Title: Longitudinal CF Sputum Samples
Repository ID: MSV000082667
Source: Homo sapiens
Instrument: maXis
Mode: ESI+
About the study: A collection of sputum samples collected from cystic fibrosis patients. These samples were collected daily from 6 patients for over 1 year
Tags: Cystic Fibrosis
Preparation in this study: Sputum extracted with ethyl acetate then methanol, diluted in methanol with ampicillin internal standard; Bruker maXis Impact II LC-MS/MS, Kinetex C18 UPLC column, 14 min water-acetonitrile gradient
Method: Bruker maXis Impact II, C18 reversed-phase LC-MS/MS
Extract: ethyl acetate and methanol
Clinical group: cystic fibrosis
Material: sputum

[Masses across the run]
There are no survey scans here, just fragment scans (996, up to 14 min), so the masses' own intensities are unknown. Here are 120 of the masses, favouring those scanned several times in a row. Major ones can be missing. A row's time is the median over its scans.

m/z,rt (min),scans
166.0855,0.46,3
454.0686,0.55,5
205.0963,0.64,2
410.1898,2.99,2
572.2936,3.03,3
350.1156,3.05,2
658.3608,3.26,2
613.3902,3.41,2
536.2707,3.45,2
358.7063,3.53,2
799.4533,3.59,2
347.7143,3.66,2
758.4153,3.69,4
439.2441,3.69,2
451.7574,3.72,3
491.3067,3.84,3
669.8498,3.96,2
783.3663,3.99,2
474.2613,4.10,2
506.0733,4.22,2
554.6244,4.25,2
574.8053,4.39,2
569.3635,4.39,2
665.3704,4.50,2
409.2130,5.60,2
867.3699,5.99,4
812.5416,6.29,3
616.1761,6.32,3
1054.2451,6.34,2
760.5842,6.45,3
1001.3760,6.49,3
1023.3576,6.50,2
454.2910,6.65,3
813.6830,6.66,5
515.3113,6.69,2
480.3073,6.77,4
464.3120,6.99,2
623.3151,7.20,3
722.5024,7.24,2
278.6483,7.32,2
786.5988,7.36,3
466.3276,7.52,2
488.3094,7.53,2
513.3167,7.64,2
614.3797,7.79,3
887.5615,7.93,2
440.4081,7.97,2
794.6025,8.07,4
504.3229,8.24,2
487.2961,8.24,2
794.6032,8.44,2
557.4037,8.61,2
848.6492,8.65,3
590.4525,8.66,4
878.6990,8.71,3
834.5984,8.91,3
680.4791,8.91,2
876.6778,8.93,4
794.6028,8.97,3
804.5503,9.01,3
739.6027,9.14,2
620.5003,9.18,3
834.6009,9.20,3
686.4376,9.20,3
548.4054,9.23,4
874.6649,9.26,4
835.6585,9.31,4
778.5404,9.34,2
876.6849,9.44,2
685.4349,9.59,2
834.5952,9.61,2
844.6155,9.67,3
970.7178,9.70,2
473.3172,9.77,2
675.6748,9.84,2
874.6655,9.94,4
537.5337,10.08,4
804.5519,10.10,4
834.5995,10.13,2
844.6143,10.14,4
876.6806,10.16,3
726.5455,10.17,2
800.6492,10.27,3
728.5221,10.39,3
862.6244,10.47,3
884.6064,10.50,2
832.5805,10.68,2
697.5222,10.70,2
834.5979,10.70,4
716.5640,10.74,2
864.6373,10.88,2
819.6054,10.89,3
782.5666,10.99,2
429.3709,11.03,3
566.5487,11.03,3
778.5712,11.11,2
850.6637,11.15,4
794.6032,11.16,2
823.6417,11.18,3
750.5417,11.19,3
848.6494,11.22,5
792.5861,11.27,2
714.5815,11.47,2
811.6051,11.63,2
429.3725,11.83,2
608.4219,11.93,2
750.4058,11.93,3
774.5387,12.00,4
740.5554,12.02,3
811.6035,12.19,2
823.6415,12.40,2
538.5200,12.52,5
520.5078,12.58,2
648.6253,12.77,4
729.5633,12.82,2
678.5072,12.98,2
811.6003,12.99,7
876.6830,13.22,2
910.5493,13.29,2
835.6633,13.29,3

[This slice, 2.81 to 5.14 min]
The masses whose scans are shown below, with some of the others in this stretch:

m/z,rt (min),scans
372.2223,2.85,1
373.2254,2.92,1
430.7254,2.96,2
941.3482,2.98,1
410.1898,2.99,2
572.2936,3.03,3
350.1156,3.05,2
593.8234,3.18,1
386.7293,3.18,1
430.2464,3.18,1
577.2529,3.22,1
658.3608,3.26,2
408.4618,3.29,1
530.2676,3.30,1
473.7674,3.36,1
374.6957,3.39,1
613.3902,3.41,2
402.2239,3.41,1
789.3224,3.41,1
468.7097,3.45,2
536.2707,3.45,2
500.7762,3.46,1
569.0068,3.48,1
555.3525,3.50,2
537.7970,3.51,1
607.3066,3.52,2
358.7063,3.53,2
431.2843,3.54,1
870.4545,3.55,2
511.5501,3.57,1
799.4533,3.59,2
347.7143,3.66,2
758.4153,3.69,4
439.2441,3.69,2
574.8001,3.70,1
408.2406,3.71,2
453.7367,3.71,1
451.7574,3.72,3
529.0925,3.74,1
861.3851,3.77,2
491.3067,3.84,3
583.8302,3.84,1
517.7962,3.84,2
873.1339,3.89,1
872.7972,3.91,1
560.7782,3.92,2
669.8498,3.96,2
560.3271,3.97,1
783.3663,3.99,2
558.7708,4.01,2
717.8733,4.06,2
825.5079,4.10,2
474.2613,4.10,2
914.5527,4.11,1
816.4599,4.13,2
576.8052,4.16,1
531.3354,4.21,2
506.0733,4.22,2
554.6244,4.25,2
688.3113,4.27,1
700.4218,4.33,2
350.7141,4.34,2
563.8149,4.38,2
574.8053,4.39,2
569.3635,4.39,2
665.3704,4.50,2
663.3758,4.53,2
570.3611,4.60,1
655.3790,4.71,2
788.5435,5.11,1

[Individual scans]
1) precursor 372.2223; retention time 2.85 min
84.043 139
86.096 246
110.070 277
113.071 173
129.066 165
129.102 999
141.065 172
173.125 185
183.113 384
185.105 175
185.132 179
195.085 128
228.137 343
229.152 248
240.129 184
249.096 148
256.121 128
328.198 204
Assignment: By mass alone: 141.065 C6H9N2O2+, 129.102 C6H13N2O+, 113.071 C5H9N2O+, 110.070 C5H8N3+, 86.096 C5H12N+. Often a marker: 110.070 (histidine immonium), 86.096 (leucine or isoleucine immonium); isomers are possible. Formula: undetermined. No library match.

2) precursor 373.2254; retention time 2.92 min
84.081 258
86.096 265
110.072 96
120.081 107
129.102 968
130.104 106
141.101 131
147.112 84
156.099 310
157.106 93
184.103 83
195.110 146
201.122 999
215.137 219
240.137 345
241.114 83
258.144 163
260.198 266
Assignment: By mass alone: 147.112 C6H15N2O2+, 120.081 C8H10N+, 86.096 C5H12N+, 84.081 C5H10N+. Often a marker: 86.096 (leucine or isoleucine immonium), 84.081 (lysine or pipecolate immonium); isomers are possible. Candidate ion formulas, none certain: C17H33N4O3S+ 0.08. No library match.

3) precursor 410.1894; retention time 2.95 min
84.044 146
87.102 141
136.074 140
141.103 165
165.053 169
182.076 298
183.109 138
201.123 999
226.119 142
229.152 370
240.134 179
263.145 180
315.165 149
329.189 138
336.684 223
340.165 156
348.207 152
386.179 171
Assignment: Ion C19H28N3O7+, likely [M+H]+ of C19H27N3O7; structure open. A better scan would help confirm this. Confidence 0.74.
Assigned peaks:
84.044: C4H6NO+
182.076: C4H12N3O5+
201.123: C9H17N2O3+
240.134: C11H18N3O3+
315.165: C15H25NO6+•
Candidates for C19H27N3O7 [M+H]+, with the chance of each:
Glu-Val-Tyr, CC(C)C(NC(=O)C(N)CCC(=O)O)C(=O)NC(Cc1ccc(O)cc1)C(=O)O 0.15
Val-Glu-Tyr, CC(C)C(N)C(=O)NC(CCC(=O)O)C(=O)NC(Cc1ccc(O)cc1)C(=O)O 0.09
Asp-Ile-Tyr, CCC(C)C(NC(=O)C(N)CC(=O)O)C(=O)NC(Cc1ccc(O)cc1)C(=O)O 0.05
Asp-Leu-Tyr, CC(C)CC(NC(=O)C(N)CC(=O)O)C(=O)NC(Cc1ccc(O)cc1)C(=O)O 0.05
something else 0.66

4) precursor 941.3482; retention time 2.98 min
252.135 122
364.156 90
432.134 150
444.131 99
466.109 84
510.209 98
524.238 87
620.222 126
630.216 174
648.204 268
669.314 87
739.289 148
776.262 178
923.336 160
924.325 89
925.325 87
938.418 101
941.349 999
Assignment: Mass differences fit H2O to 923.336. Formula: undetermined. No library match.

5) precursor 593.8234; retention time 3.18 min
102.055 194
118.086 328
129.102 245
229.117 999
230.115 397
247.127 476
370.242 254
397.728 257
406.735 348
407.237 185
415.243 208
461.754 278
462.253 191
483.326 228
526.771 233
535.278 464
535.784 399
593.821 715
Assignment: By mass alone: 118.086 C5H12NO2+, 102.055 C4H8NO2+. Formula: undetermined. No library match.

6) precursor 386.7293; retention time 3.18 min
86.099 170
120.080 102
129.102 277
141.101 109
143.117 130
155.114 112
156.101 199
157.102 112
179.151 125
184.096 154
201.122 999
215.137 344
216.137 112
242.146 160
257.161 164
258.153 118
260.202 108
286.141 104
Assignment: By mass alone: 129.102 C6H13N2O+, 120.080 C8H10N+. Formula: undetermined. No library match.

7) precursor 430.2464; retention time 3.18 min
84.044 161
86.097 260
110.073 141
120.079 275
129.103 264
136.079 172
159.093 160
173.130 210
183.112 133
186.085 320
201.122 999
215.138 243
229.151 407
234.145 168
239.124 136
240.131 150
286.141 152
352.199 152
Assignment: Mass differences fit C6H6 to 352.199. By mass alone: 84.044 C4H6NO+. Often a marker: 84.044 (glutamate or glutamine fragment); isomers are possible. Formula: undetermined. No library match.

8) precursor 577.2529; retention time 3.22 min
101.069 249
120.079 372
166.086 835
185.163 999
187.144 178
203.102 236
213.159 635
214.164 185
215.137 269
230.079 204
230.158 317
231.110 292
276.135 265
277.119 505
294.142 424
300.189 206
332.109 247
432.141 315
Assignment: By mass alone: 166.086 C9H12NO2+. Formula: undetermined. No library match.

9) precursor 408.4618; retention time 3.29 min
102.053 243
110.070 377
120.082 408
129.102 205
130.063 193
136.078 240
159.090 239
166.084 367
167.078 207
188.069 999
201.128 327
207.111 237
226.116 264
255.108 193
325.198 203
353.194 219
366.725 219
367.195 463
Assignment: By mass alone: 129.102 C6H13N2O+, 110.070 C5H8N3+. Often a marker: 110.070 (histidine immonium); isomers are possible. Formula: undetermined. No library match.

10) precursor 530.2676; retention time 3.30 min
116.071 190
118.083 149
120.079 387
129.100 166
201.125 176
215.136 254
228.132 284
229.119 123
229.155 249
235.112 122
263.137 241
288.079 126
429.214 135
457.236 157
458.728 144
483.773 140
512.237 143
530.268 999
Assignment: By mass alone: 116.071 C5H10NO2+. Formula: undetermined. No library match.

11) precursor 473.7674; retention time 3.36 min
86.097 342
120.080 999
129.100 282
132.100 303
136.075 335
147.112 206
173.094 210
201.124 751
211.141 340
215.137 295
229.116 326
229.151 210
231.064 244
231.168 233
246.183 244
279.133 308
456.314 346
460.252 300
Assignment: By mass alone: 120.080 C8H10N+, 86.097 C5H12N+. Often a marker: 120.080 (phenylalanine immonium), 86.097 (leucine or isoleucine immonium); isomers are possible. Formula: undetermined. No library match.

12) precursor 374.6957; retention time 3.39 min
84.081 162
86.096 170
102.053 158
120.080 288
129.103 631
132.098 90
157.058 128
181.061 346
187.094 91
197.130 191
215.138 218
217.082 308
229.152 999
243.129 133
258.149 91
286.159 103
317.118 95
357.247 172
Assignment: By mass alone: 120.080 C8H10N+, 86.096 C5H12N+, 84.081 C5H10N+. Often a marker: 120.080 (phenylalanine immonium), 86.096 (leucine or isoleucine immonium), 84.081 (lysine or pipecolate immonium); isomers are possible. Formula: undetermined. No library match.

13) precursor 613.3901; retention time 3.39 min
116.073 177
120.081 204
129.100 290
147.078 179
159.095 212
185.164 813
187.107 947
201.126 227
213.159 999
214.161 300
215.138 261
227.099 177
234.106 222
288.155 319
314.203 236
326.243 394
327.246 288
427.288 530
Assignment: Tentative composition C29H53N6O8+. Confidence 0.55.
Assigned peaks:
120.081: C8H10N+
147.078: C8H9N3+•
185.164: C10H21N2O+
187.107: C8H15N2O3+
201.126: C14H17O+
213.159: C11H21N2O2+
215.138: C10H19N2O3+
227.099: C5H15N4O6+
288.155: C12H22N3O5+
314.203: C10H28N5O6+
326.243: C17H32N3O3+

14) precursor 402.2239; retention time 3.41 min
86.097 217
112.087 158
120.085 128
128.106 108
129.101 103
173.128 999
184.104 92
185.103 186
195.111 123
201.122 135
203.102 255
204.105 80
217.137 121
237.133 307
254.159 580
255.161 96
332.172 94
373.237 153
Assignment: Tentative composition C18H32N3O7+. A better scan would help confirm this. Confidence 0.74.
Assigned peaks:
112.087: C5H10N3+
128.106: C7H14NO+
173.128: C8H17N2O2+
195.111: C10H15N2O2+
201.122: C9H17N2O3+
203.102: C8H15N2O4+
237.133: C10H21O6+
254.159: C10H24NO6+

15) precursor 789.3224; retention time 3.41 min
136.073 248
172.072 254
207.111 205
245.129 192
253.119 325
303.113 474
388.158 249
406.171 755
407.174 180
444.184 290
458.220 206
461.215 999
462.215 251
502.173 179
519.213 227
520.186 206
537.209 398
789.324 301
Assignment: Formula: undetermined. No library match.

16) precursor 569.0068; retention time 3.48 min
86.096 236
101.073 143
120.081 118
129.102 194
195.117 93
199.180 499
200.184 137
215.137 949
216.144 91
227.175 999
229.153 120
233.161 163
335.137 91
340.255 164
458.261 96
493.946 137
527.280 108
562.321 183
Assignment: By mass alone: 120.081 C8H10N+, 86.096 C5H12N+. Often a marker: 86.096 (leucine or isoleucine immonium); isomers are possible. Formula: undetermined. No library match.

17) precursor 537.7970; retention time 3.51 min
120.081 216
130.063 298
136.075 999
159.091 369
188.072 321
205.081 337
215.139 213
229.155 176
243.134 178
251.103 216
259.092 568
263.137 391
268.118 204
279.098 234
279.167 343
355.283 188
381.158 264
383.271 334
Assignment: By mass alone: 159.091 C10H11N2+, 120.081 C8H10N+. Often a marker: 159.091 (tryptophan immonium), 120.081 (phenylalanine immonium); isomers are possible. Formula: undetermined. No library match.

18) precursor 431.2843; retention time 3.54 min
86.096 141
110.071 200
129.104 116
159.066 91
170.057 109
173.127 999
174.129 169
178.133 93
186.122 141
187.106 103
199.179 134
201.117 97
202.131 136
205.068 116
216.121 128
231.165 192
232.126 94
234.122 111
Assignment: By mass alone: 86.096 C5H12N+. Formula: undetermined. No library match.

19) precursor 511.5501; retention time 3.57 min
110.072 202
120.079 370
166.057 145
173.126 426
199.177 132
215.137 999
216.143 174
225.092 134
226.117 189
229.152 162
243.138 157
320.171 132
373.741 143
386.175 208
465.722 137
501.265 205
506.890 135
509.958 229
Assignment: Formula: undetermined. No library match.

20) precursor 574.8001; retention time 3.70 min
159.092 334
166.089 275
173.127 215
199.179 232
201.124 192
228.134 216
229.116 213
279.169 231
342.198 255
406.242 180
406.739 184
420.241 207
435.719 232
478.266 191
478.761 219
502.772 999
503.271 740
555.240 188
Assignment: Formula: undetermined. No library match.

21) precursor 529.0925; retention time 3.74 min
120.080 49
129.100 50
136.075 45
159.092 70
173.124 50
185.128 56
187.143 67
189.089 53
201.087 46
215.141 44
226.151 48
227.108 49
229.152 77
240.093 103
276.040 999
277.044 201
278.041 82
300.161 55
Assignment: Ion C20H22N6NaO6S2+, likely [2M+Na]+ of C10H11N3O3S; structure open. Confidence 0.91. Likely class: Benzene and substituted derivatives. This ion alone may not settle the call.
Assigned peaks:
120.080: C8H10N+
136.075: C8H10NO+
159.092: C10H11N2+
185.128: C9H17N2O2+

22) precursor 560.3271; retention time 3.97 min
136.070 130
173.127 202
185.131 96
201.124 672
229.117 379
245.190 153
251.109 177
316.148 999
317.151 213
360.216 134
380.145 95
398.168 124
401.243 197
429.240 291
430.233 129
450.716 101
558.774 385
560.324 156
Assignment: Tentative composition C25H46N5O9+. Confidence 0.55.
Assigned peaks:
136.070: C3H10N3O3+
173.127: C8H17N2O2+
185.131: C14H17+
201.124: C9H17N2O3+
229.117: C10H17N2O4+
245.190: C17H25O+
316.148: C13H22N3O6+
398.168: C18H26N2O8+•
401.243: C23H33N2O4+
430.233: C23H32N3O5+
560.324: precursor

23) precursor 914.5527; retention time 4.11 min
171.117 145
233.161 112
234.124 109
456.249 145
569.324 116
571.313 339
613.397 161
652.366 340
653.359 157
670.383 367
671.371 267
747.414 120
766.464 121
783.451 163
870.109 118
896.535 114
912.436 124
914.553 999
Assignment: By mass alone: 171.117 C13H15+. Formula: undetermined. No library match.

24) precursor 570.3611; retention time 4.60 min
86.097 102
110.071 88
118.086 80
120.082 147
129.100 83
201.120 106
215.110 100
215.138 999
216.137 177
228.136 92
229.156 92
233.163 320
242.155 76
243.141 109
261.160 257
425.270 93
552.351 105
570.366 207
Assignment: Mass differences fit H2O to 552.351. By mass alone: 118.086 C5H12NO2+. Formula: undetermined. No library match.

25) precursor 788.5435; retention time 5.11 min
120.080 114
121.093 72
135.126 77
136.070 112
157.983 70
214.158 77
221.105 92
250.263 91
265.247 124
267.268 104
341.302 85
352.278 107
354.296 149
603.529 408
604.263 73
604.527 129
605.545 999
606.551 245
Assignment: Lipid: PS 36:2 (C42H78NO10P, [M+H]+).
Assigned peaks:
120.080: C8H10N+
157.983: CH5NO6P+
214.158: C15H20N+
267.268: C18H35O+
341.302: C21H41O3+
603.529: C39H71O4+
604.527: C38H70NO4+
605.545: C39H73O4+

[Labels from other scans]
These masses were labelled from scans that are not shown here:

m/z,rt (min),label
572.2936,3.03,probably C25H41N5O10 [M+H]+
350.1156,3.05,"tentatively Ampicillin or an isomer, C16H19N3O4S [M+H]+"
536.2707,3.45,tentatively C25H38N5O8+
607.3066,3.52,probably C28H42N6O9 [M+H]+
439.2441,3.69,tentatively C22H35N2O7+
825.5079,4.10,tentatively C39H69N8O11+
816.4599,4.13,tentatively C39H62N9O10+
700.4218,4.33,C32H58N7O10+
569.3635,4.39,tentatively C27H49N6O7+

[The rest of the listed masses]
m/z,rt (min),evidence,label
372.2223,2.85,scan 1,unknown
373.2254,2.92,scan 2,unknown
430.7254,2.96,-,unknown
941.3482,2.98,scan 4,unknown
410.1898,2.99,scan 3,probably C19H27N3O7 [M+H]+
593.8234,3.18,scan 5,unknown
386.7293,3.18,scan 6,unknown
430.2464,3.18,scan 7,unknown
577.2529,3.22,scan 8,unknown
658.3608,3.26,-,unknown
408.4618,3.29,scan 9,unknown
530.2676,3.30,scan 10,unknown
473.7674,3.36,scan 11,unknown
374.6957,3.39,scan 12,unknown
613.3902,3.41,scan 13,tentatively C29H53N6O8+
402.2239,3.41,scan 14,tentatively C18H32N3O7+
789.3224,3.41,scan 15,unknown
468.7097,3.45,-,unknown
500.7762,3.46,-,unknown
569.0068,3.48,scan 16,unknown
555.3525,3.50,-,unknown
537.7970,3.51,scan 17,unknown
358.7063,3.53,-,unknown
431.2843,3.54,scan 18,unknown
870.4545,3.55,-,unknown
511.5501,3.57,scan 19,unknown
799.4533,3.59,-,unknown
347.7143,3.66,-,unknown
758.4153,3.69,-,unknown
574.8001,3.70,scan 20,unknown
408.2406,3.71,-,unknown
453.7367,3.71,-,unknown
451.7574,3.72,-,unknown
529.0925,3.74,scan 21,probably C10H11N3O3S [2M+Na]+
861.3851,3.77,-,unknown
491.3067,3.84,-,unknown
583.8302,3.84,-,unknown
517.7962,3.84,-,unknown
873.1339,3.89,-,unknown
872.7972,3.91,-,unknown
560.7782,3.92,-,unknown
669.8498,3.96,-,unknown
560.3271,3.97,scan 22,tentatively C25H46N5O9+
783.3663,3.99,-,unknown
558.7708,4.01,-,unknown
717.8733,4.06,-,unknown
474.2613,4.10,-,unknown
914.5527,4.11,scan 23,unknown
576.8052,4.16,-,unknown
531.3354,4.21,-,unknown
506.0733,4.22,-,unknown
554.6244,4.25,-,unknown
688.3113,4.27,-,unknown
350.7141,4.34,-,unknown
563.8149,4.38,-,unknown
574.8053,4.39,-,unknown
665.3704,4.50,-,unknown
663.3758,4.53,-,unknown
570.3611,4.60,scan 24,unknown
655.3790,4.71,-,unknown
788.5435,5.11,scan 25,"PS 36:2, C42H78NO10P [M+H]+"